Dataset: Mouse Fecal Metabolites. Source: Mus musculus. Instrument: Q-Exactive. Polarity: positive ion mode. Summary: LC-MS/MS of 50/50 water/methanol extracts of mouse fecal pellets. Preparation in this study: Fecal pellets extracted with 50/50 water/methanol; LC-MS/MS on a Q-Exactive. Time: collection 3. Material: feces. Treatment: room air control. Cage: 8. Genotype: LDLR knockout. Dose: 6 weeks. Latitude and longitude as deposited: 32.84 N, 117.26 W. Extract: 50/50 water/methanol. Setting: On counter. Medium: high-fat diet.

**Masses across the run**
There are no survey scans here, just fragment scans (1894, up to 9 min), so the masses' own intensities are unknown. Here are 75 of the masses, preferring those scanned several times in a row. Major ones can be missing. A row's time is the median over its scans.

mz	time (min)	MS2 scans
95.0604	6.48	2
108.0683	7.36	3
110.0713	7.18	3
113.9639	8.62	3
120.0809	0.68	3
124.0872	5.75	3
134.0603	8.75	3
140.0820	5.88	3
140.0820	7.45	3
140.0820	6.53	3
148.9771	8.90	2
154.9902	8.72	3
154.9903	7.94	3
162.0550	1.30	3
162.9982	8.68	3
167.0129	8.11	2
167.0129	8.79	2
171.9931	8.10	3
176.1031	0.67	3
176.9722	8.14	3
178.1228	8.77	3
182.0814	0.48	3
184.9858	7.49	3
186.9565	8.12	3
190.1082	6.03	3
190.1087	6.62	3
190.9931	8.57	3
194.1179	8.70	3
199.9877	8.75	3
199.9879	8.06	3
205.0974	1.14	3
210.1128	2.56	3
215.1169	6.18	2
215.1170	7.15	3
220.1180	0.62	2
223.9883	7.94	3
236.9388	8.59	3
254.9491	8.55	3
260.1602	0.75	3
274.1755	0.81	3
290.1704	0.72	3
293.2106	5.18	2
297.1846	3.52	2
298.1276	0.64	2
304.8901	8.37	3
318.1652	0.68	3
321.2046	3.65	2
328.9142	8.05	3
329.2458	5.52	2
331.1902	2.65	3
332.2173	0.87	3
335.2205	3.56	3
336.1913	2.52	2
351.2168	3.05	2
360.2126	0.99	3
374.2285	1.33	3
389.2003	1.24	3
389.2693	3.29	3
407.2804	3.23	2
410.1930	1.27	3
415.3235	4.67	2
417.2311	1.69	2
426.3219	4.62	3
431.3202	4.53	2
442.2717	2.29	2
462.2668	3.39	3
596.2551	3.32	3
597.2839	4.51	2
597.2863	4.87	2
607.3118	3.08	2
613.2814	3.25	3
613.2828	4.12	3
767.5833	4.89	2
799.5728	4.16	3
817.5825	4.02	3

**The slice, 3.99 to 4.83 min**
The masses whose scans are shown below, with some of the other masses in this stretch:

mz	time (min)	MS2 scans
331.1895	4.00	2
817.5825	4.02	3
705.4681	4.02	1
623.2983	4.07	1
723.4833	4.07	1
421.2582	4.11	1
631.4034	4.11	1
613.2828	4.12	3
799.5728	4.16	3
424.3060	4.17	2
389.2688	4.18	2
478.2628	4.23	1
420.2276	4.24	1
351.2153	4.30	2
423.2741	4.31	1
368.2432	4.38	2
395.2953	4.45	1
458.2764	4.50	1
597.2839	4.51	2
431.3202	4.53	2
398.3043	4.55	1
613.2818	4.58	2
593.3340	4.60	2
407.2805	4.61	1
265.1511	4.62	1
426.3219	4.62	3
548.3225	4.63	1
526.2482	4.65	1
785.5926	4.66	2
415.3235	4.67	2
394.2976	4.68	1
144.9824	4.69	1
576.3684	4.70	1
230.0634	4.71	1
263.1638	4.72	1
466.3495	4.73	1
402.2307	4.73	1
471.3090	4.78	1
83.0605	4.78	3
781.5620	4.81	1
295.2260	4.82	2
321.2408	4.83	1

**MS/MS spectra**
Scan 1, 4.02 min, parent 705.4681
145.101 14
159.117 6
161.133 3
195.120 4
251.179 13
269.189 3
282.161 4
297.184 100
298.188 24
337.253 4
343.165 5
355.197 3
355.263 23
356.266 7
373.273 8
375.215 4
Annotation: Low-mass fragments fit 159.117 C12H15+, 145.101 C11H13+.

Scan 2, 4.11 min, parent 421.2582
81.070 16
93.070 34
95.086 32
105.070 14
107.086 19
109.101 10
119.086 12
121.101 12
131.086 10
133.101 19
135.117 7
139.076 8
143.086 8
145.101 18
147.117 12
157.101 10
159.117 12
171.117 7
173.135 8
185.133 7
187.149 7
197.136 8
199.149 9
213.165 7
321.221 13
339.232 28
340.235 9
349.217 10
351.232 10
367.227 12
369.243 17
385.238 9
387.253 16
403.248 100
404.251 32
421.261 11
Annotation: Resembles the [M+H]+ spectrum of Digitoxigenin (CC12CCC(O)CC1CCC1C2CCC2(C)C(C3=CC(=O)OC3)CCC12O, m/z 375.2530); the precursor differs by +CH2O2. Likely C24H36O6, observed as [M+H]+. The scaffold is a hypothesis.

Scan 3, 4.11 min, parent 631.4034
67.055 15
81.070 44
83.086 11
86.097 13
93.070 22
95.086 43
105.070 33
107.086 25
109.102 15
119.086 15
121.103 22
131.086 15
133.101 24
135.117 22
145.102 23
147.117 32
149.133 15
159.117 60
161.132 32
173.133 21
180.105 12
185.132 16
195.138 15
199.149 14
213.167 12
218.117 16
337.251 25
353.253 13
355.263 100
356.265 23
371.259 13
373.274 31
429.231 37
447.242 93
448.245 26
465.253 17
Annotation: Low-mass fragments fit 161.132 C12H17+, 159.117 C12H15+, 105.070 C8H9+, 95.086 C7H11+, 81.070 C6H9+.

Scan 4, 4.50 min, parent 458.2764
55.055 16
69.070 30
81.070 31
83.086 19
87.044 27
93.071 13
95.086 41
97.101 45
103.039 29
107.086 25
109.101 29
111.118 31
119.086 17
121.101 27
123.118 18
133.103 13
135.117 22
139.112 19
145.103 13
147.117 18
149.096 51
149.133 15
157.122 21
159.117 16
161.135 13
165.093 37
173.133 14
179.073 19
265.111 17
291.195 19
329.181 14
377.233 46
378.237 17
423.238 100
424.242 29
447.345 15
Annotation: Formula candidates: C23H40NO8+ 0.20. Mass differences fit H2O + NH3 to 423.238. Low-mass fragments fit 109.101 C8H13+, 97.101 C7H13+, 95.086 C7H11+, 81.070 C6H9+, 69.070 C5H9+.

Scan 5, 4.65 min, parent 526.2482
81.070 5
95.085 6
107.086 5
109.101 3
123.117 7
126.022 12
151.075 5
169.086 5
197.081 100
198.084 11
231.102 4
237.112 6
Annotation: Low-mass fragments fit 123.117 C9H15+, 95.085 C7H11+.

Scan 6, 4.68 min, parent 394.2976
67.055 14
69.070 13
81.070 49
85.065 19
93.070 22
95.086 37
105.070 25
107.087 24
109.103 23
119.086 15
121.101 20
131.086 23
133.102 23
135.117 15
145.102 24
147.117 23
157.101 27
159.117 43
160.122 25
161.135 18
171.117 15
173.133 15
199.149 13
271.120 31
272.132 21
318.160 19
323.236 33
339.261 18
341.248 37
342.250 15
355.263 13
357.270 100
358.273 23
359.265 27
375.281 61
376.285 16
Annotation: Best ion formula, uncertain: C23H40NO4+. A better scan would help confirm this. (p = 0.75)

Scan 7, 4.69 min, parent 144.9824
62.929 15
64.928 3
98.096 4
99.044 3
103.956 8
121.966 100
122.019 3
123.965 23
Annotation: Reads as inorganic or metal-containing ion. (p = 0.80)

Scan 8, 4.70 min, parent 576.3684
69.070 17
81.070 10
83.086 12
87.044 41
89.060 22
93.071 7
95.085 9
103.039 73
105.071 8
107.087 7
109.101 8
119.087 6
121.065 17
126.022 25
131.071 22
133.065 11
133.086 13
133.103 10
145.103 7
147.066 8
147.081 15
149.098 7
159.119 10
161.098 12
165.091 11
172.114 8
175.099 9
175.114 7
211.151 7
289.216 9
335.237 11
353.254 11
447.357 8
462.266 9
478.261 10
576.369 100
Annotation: Low-mass fragments fit 103.039 C4H7O3+, 89.060 C4H9O2+, 87.044 C4H7O2+, 83.086 C6H11+, 69.070 C5H9+.

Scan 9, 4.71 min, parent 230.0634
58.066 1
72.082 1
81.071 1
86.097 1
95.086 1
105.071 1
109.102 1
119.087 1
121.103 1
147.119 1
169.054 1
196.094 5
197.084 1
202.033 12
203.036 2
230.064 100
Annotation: C13H12NOS+; most likely C13H11NOS as [M+H]+. No structure assigned. A better scan would help confirm this. (p = 0.82).
Ranked candidates for C13H11NOS [M+H]+:
  CCN1C(=O)c2cccc3c(S)ccc1c23 (in silico) (18%)
  none of these (82%)

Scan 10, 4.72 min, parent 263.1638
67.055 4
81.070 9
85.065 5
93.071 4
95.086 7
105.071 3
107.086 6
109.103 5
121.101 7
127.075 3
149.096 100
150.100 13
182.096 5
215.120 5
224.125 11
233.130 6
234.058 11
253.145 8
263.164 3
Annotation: Assigned product ions: 149.096 C10H13O+, 121.101 C9H13+, 95.086 C7H11+, 81.070 C6H9+. C16H23O3+; most likely C16H22O3 as [M+H]+. No structure assigned. (p = 0.90)

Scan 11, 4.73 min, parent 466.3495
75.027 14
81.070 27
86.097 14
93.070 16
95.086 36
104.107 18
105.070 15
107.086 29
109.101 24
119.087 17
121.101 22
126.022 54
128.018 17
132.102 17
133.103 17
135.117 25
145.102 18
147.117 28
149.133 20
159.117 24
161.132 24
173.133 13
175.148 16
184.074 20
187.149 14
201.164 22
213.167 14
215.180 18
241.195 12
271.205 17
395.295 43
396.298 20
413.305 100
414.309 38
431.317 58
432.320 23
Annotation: Best ion formula, uncertain: C27H48NO5+. (p = 0.69) Likely class: Steroids and steroid derivatives.

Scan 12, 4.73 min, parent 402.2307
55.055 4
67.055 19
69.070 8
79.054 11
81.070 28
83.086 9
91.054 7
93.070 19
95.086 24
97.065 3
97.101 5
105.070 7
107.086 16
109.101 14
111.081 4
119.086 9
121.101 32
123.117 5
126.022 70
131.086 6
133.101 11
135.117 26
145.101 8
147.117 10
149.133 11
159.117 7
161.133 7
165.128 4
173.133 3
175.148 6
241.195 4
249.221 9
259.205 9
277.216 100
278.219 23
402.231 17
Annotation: Tentatively the lipid FA 18:3;O amide of taurine (C20H35NO5S, [M+H]+). (p = 0.62)

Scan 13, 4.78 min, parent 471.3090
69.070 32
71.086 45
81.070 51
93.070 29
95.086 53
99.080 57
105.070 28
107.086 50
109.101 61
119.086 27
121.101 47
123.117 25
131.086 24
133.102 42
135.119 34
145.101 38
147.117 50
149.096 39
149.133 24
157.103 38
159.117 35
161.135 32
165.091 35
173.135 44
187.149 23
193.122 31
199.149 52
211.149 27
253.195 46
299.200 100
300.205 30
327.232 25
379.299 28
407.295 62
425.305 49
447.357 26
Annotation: Mass differences fit CH2O2 to 425.305, CH2O2 + H2O to 407.295. Low-mass fragments fit 147.117 C11H15+, 109.101 C8H13+, 107.086 C8H11+, 95.086 C7H11+, 81.070 C6H9+.

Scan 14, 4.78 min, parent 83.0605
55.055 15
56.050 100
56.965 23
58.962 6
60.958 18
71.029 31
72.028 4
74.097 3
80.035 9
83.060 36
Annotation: [M+H]+ of C4H6N2; best candidate, uncertain: Fomepizole, Cc1cn[nH]c1. (p = 0.62). Likely class: Azoles. A better scan would help confirm this.
Ranked candidates for C4H6N2 [M+H]+:
  Fomepizole, Cc1cn[nH]c1 (62%)
  4-methylimidazole, Cc1cnc[nH]1 (6%)
  none of these (32%)

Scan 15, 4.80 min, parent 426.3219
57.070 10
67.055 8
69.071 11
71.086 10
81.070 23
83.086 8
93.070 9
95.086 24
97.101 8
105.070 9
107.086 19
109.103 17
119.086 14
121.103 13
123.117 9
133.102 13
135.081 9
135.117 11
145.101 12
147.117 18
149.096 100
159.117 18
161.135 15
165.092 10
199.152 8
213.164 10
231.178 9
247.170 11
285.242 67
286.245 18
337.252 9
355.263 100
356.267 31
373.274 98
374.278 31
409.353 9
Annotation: Assigned product ions: 373.274 C24H37O3+, 355.263 C24H35O2+, 149.096 C10H13O+. [M+NH4]+ of C24H40O5; a weak lead is cholic acid, CC(CCC(=O)O)C1CCC2C3C(O)CC4CC(O)CCC4(C)C3CC(O)C12C or something close to it. (p = 0.70) Likely class: Steroids and steroid derivatives.

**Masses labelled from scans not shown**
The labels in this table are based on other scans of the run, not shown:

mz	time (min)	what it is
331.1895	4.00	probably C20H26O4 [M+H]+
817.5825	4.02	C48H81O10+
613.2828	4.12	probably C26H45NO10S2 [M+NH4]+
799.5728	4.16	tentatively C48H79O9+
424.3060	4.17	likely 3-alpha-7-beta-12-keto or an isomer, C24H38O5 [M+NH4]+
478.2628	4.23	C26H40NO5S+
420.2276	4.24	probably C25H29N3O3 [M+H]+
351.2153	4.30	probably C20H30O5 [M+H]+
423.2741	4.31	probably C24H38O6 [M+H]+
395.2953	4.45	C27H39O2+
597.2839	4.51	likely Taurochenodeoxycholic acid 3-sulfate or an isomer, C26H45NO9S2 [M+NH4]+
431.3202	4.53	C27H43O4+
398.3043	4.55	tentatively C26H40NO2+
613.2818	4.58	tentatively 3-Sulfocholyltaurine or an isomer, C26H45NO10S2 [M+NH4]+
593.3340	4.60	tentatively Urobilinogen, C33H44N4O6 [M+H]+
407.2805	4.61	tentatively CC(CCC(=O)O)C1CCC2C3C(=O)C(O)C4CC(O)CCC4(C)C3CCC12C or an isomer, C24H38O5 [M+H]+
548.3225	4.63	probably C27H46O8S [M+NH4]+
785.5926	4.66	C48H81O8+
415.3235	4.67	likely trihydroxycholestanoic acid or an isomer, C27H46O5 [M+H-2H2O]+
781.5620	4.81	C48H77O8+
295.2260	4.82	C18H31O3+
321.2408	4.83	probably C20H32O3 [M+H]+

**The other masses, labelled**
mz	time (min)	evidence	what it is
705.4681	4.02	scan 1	unknown
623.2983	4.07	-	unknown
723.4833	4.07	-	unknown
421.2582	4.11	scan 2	probably C24H36O6 [M+H]+
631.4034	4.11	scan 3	unknown
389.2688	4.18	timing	probably [M+H-H2O]+ of the molecule that gives 424.3060 (likely 3-alpha-7-beta-12-keto or an isomer)
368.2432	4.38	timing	probably [M+NH4]+ of the molecule that gives 351.2153 (C20H30O5)
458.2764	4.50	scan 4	unknown
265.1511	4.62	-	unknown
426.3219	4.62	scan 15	tentatively cholic acid or an isomer, C24H40O5 [M+NH4]+
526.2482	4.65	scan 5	unknown
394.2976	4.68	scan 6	tentatively C23H40NO4+
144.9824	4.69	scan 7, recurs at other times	probably an inorganic or metal-containing ion (perhaps background, or a peak's tail)
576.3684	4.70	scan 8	unknown
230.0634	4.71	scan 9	probably C13H11NOS [M+H]+
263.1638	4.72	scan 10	probably C16H22O3 [M+H]+
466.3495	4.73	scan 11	tentatively C27H48NO5+
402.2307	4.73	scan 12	tentatively FA 18:3;O amide of taurine, C20H35NO5S [M+H]+
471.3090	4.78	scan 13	unknown
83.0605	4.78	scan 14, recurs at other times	tentatively Fomepizole, C4H6N2 [M+H]+ (perhaps background, or a peak's tail)

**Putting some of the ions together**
- At 4.17 min, 2 masses probably come from one molecule, likely 3-alpha-7-beta-12-keto or an isomer (C24H38O5): 424.3060 [M+NH4]+ and 389.2688 [M+H-H2O]+.
- At 4.30 min, 2 masses probably come from one molecule, C20H30O5: 351.2153 [M+H]+ and 368.2432 [M+NH4]+.